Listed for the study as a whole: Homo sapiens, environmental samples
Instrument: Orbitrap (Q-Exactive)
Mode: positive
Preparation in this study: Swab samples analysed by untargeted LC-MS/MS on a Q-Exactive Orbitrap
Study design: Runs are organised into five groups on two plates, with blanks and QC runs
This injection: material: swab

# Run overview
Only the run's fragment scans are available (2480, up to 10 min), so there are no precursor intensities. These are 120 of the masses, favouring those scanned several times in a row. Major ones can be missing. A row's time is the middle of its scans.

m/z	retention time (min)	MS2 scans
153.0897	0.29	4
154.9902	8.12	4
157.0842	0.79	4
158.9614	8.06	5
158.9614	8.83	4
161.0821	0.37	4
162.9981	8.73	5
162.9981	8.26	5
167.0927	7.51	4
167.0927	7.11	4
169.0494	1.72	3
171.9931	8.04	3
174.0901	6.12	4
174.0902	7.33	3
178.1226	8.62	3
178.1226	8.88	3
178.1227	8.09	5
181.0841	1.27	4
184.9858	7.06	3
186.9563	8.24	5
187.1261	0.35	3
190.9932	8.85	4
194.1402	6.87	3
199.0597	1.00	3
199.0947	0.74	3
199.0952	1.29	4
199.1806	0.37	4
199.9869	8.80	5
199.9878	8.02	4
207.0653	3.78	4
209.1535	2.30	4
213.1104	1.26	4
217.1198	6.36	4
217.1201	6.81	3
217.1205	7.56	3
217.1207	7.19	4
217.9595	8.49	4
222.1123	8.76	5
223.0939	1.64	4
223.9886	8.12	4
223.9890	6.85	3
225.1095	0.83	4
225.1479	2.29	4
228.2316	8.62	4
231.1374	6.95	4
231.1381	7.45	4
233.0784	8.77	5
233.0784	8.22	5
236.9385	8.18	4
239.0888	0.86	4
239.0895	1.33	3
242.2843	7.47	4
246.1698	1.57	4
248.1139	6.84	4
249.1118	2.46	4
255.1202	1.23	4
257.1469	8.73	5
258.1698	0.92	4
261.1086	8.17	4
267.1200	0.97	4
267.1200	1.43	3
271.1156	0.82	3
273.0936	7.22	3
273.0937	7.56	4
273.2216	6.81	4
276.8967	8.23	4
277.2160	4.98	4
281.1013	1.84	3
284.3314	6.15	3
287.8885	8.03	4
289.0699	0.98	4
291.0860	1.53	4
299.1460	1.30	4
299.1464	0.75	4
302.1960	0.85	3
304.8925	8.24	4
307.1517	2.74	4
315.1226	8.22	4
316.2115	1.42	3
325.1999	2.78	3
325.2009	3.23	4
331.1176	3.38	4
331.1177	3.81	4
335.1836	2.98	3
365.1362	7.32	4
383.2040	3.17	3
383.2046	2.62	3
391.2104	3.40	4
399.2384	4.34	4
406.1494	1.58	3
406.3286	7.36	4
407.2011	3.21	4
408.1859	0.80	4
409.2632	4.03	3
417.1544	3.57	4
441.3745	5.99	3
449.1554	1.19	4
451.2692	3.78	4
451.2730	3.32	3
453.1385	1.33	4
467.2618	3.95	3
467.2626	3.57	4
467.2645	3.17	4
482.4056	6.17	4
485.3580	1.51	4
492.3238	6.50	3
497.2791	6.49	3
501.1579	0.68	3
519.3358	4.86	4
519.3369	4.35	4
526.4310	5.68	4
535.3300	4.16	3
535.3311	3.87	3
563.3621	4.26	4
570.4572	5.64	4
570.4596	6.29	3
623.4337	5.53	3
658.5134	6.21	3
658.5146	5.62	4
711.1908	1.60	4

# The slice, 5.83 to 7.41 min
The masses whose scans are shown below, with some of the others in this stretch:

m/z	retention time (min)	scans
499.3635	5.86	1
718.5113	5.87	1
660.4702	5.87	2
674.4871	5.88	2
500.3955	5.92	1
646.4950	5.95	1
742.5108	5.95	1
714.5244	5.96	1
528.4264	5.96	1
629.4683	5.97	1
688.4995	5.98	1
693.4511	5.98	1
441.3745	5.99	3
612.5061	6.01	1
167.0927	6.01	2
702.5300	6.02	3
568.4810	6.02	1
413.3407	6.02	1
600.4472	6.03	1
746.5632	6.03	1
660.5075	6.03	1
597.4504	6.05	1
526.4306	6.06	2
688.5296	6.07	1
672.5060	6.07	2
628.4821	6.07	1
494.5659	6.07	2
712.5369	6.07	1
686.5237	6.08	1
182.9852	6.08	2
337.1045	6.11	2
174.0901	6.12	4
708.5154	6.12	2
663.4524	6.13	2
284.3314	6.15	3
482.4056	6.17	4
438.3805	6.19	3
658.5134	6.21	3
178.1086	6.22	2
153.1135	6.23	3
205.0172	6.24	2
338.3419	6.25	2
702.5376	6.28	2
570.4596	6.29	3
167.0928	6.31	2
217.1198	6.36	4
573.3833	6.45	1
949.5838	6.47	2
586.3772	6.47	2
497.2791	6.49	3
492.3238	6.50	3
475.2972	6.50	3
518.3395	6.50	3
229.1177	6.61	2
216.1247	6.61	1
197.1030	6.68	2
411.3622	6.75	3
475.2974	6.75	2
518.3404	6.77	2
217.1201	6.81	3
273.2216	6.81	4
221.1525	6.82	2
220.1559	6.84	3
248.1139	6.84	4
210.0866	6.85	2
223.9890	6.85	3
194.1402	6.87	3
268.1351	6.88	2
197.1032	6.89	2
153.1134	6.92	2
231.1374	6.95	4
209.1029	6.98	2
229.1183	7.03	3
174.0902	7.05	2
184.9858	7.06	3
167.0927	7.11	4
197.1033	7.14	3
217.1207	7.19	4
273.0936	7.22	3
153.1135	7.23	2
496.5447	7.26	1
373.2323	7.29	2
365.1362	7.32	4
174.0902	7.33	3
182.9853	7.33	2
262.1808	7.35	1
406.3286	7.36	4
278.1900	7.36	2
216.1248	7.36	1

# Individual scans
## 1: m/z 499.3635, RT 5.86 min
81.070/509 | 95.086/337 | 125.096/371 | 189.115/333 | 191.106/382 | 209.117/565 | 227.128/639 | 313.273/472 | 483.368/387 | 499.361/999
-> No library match. Candidate ion formulas, none certain: C28H51O7+ 0.52; C29H47N4O3+ 0.08. If right, neutral C28H50O7, [M+H]+. Under C28H51O7+: fragments: 313.273 C19H37O3+, 227.128 C12H19O4+, 209.117 C12H17O3+, 191.106 C12H15O2+, 95.086 C7H11+, 81.070 C6H9+.

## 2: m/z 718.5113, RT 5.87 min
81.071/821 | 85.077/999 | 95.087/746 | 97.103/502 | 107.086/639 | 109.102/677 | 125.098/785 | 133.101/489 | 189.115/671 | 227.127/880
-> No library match. No formula scored well. By mass alone: 109.102 C8H13+, 107.086 C8H11+, 85.077 C4H9N2+, 81.071 C6H9+.

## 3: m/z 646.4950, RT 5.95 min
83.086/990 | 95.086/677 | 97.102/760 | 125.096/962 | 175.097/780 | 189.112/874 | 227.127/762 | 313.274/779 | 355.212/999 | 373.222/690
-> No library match. No formula scored well. By mass alone: 97.102 C7H13+, 95.086 C7H11+, 83.086 C6H11+.

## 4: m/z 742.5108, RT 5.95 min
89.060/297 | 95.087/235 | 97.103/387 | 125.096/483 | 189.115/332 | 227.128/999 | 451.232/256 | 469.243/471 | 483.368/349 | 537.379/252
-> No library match. No formula scored well. By mass alone: 89.060 C4H9O2+. Often a marker: 89.060 (polyethylene glycol unit); isomers are possible.

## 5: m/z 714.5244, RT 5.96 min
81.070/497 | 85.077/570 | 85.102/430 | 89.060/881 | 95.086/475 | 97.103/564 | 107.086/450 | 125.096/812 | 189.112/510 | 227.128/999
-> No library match. No formula scored well. By mass alone: 107.086 C8H11+, 95.086 C7H11+, 89.060 C4H9O2+, 85.102 C6H13+, 85.077 C4H9N2+, 81.070 C6H9+. Often a marker: 89.060 (polyethylene glycol unit); isomers are possible.

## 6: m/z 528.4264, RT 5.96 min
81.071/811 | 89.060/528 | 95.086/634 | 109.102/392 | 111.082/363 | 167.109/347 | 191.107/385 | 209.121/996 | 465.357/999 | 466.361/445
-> Ion formula probably C30H58NO6+. This scan alone may not settle the call.

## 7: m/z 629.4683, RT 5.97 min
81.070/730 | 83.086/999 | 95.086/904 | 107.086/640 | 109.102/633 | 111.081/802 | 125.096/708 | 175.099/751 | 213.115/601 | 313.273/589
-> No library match. No formula scored well. By mass alone: 111.081 C7H11O+, 109.102 C8H13+, 107.086 C8H11+, 95.086 C7H11+, 83.086 C6H11+, 81.070 C6H9+.

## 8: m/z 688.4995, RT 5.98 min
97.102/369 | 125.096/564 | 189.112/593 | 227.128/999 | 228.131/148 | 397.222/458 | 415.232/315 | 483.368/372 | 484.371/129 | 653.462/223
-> Ion formula probably C37H70NO10+.
Fragment ions: m/z 653.462 C37H65O9+ (loss of H2O + NH3) | m/z 483.368 C28H51O6+ | m/z 415.232 C21H35O8+ | m/z 227.128 C12H19O4+ | m/z 189.112 C9H17O4+ | m/z 97.102 C7H13+

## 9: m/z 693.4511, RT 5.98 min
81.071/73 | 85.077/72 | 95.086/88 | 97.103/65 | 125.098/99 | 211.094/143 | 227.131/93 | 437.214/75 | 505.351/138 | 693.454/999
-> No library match. No formula scored well. By mass alone: 95.086 C7H11+, 85.077 C4H9N2+, 81.071 C6H9+.

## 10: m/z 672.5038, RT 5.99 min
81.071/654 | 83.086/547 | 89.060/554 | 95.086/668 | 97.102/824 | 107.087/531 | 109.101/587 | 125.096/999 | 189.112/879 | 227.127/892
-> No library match. No formula scored well. By mass alone: 109.101 C8H13+, 97.102 C7H13+, 95.086 C7H11+, 89.060 C4H9O2+, 83.086 C6H11+, 81.071 C6H9+. Often a marker: 89.060 (polyethylene glycol unit); isomers are possible.

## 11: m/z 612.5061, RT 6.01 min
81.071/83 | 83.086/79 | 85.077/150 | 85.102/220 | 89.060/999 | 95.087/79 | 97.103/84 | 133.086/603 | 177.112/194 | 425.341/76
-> Ion formula probably C32H70NO9+. (p = 0.56).
Chance of each structure for C32H66O9 [M+NH4]+: 43% CCCCCCCCCCCCCCCCOCCOCCOCCOCCOCCOCCOCCOCCO | 57% something else
Fragment ions: m/z 85.102 C6H13+ | m/z 83.086 C6H11+

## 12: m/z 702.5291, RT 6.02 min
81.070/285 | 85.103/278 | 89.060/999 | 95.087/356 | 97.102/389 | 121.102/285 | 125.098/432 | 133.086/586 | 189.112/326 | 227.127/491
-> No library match. No formula scored well. By mass alone: 97.102 C7H13+, 89.060 C4H9O2+, 81.070 C6H9+. Often a marker: 89.060 (polyethylene glycol unit); isomers are possible.

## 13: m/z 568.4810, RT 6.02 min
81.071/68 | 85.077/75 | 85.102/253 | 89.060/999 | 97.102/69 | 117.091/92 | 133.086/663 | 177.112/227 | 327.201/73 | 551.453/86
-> Tentatively CCCCCCCCCCCCCCCCOCCOCCOCCOCCOCCOCCOCCO or a related isomer (C30H62O8, [M+NH4]+). (p = 0.66).
Fragment ions: m/z 551.453 C30H63O8+ (loss of NH3) | m/z 327.201 C14H31O8+ | m/z 117.091 C6H13O2+ | m/z 97.102 C7H13+ | m/z 85.102 C6H13+ | m/z 81.071 C6H9+

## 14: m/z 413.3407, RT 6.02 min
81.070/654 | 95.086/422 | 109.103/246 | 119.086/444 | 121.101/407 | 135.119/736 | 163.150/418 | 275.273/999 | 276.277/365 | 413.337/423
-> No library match. No formula scored well. By mass alone: 119.086 C9H11+, 95.086 C7H11+, 81.070 C6H9+.

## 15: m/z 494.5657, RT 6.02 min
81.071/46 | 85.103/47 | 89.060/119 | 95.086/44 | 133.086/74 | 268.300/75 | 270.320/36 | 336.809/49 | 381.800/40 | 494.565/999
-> Ion formula probably C34H72N+.

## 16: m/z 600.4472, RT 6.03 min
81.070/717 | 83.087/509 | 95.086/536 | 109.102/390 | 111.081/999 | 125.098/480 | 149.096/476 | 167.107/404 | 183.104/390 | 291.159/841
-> Ion formula probably C33H62NO8+. This scan alone may not settle the call. (p = 0.77).
Fragment ions: m/z 291.159 C17H23O4+ | m/z 183.104 C13H13N+• | m/z 167.107 C10H15O2+ | m/z 111.081 C7H11O+ | m/z 109.102 C8H13+ | m/z 95.086 C7H11+ | m/z 81.070 C6H9+

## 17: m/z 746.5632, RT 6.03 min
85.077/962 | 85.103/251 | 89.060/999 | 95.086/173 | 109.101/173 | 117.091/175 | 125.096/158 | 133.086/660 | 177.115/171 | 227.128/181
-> Ion C37H80NO13+, likely [M+NH4]+ of C37H76O13; structure open. This scan alone may not settle the call. (p = 0.72).
Chance of each structure for C37H76O13 [M+NH4]+: 27% CCCCCCCCCCCCCOCCOCCOCCOCCOCCOCCOCCOCCOCCOCCOCCOCCO | 3% CC(C)CCCCCCCCCCOCCOCCOCCOCCOCCOCCOCCOCCOCCOCCOCCOCCO | 70% something else
Fragment ions: m/z 227.128 C12H19O4+ | m/z 177.115 C11H15NO+• | m/z 117.091 C6H13O2+ | m/z 109.101 C8H13+ | m/z 95.086 C7H11+ | m/z 89.060 C4H9O2+

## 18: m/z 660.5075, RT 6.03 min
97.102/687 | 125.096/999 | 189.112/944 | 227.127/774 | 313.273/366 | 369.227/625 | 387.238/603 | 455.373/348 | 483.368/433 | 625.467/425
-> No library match. No formula scored well. By mass alone: 97.102 C7H13+.

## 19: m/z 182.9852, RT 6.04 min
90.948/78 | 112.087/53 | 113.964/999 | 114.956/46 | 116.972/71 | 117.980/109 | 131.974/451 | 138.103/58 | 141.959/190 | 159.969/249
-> Reads as inorganic or metal-containing ion. (p = 0.80)

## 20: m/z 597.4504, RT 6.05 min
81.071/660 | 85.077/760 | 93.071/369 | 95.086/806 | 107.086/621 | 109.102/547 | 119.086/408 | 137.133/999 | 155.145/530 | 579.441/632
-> Ion formula probably C38H61O5+. This ion alone may not settle the call.

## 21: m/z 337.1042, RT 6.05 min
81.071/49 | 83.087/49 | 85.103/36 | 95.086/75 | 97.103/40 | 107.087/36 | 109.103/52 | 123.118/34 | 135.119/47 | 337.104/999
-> Ion formula C18H18NaO5+; adduct and structure open. This ion alone may not settle the call.

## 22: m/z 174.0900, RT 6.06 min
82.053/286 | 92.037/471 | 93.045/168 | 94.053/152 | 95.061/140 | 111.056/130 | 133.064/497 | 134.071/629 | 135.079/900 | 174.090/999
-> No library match. No formula scored well. By mass alone: 134.071 C7H8N3+.

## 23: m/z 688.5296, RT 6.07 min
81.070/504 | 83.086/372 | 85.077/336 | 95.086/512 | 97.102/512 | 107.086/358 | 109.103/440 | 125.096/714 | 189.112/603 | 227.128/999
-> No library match. No formula scored well. By mass alone: 107.086 C8H11+, 97.102 C7H13+, 95.086 C7H11+, 83.086 C6H11+, 81.070 C6H9+.

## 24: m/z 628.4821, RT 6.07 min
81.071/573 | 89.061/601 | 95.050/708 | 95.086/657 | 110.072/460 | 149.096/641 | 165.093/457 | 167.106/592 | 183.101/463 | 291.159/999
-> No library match. No formula scored well. By mass alone: 110.072 C5H8N3+, 95.086 C7H11+, 95.050 C6H7O+, 81.071 C6H9+. Often a marker: 110.072 (histidine immonium); isomers are possible.

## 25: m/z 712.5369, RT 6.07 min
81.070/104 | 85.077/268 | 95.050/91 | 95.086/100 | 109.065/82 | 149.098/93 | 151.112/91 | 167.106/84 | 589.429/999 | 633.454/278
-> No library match. No formula scored well. By mass alone: 151.112 C10H15O+, 109.065 C7H9O+, 95.086 C7H11+, 95.050 C6H7O+, 85.077 C4H9N2+, 81.070 C6H9+.

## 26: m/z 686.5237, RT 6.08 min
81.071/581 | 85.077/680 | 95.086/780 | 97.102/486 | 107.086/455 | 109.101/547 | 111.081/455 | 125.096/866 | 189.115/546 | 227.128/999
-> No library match. No formula scored well. By mass alone: 111.081 C7H11O+, 109.101 C8H13+, 107.086 C8H11+, 97.102 C7H13+, 95.086 C7H11+, 85.077 C4H9N2+.

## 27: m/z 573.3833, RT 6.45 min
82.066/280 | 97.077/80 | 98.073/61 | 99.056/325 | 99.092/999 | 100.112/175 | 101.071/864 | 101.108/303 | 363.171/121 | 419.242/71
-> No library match. No formula scored well. By mass alone: 101.108 C5H13N2+, 101.071 C4H9N2O+, 100.112 C6H14N+, 99.092 C5H11N2+, 99.056 C4H7N2O+, 97.077 C5H9N2+, 82.066 C5H8N+.

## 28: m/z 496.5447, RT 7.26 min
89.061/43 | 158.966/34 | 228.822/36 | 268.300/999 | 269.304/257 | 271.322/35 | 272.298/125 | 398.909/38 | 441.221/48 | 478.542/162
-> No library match. Candidate ion formulas, none certain: C33H70NO+ 0.18.

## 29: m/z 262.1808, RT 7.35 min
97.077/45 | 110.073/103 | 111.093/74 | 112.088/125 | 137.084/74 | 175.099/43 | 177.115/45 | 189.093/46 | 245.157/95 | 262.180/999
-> Ion formula C16H24NO2+; adduct and structure open. This scan alone may not settle the call. (p = 0.91).
Fragment ions: m/z 262.180 C16H24NO2+ precursor | m/z 177.115 C11H15NO+• | m/z 175.099 C11H13NO+• | m/z 137.084 C8H11NO+•

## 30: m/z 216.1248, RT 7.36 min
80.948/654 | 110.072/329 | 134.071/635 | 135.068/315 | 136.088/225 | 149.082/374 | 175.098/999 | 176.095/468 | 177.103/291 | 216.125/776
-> Ion formula C11H14N5+; adduct and structure open. This scan alone may not settle the call. (p = 0.90).
Fragment ions: m/z 216.125 C11H14N5+ precursor | m/z 175.098 C9H11N4+ (loss of C2H3N) | m/z 149.082 C7H9N4+ (loss of C4H5N) | m/z 134.071 C7H8N3+ (loss of C4H6N2) | m/z 110.072 C5H8N3+

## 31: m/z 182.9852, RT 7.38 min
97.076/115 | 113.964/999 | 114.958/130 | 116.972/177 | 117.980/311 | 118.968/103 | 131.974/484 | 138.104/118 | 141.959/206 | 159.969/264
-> Reads as inorganic or metal-containing ion. (p = 0.80)

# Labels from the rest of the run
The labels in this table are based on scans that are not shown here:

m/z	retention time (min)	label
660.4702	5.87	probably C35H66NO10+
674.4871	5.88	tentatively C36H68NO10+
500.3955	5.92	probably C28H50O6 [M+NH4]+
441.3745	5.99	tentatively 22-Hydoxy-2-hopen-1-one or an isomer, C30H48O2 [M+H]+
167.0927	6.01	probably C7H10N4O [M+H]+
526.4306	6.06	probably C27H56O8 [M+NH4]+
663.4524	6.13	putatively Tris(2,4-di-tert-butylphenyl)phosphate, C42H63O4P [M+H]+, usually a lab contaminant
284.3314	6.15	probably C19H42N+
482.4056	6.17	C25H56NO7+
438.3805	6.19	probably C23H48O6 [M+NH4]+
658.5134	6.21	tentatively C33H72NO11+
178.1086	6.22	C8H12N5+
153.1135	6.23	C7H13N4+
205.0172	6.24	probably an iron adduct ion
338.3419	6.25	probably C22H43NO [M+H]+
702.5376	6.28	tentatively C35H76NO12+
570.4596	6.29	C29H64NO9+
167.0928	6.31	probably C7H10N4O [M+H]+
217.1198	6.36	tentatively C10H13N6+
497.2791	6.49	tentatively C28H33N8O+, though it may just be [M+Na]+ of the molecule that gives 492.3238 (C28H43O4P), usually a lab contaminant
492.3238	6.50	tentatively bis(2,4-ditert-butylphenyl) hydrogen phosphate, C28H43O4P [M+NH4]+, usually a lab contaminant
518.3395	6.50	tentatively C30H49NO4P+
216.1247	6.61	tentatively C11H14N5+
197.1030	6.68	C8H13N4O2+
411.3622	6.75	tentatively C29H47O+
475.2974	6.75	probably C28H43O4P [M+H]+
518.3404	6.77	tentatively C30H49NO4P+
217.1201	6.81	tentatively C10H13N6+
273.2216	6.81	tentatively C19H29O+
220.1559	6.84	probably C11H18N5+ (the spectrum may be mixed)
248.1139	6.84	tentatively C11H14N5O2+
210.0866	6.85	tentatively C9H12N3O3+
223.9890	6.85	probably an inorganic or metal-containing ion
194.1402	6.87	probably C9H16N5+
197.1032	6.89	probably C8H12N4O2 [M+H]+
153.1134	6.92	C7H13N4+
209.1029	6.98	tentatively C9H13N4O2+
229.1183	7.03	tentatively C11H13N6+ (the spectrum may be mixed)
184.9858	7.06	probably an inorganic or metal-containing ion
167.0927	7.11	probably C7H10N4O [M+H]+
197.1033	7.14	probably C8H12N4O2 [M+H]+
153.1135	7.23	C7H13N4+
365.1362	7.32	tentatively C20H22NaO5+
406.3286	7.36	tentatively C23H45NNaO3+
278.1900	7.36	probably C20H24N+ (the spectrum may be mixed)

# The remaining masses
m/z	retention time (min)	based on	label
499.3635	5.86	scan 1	unlabelled
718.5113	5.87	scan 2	unlabelled
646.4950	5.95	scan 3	unlabelled
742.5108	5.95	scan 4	unlabelled
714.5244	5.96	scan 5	unlabelled
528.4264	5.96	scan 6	tentatively C30H58NO6+
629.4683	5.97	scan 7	unlabelled
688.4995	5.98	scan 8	tentatively C37H70NO10+
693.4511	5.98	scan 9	unlabelled
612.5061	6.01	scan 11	tentatively C32H70NO9+
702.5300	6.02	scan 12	unlabelled
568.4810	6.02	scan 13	tentatively CCCCCCCCCCCCCCCCOCCOCCOCCOCCOCCOCCOCCO or an isomer, C30H62O8 [M+NH4]+, usually a lab contaminant
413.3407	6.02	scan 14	unlabelled
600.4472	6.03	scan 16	tentatively C33H62NO8+
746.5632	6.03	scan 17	probably C37H76O13 [M+NH4]+
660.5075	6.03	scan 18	unlabelled
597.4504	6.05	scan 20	tentatively C38H61O5+
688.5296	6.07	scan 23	unlabelled
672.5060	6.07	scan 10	unlabelled
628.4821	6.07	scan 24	unlabelled
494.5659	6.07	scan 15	tentatively C34H72N+
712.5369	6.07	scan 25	unlabelled
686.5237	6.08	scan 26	unlabelled
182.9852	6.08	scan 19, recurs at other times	probably an inorganic or metal-containing ion (perhaps background, or a peak's tail)
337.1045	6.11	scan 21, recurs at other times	probably C18H18NaO5+ (perhaps background, or a peak's tail)
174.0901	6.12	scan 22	unlabelled
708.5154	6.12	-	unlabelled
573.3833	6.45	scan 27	unlabelled
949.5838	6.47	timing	probably [2M+H]+ of the molecule that gives 492.3238 (C28H43O4P), usually a lab contaminant
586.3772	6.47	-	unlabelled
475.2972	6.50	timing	probably [M+H]+ of the molecule that gives 492.3238 (C28H43O4P), usually a lab contaminant
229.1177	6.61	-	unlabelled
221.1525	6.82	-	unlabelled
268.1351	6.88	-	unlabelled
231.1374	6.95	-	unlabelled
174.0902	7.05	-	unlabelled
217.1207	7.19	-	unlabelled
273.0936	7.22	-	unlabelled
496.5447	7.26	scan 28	unlabelled
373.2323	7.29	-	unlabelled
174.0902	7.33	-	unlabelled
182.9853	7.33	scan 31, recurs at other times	probably an inorganic or metal-containing ion (perhaps background, or a peak's tail)
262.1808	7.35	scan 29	probably C16H24NO2+
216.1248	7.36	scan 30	probably C11H14N5+

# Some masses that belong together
- At 6.50 min, 3 masses probably come from one molecule, tentatively bis(2,4-ditert-butylphenyl) hydrogen phosphate (C28H43O4P), usually a lab contaminant: 492.3238 [M+NH4]+, 475.2972 [M+H]+ and 949.5838 [2M+H]+.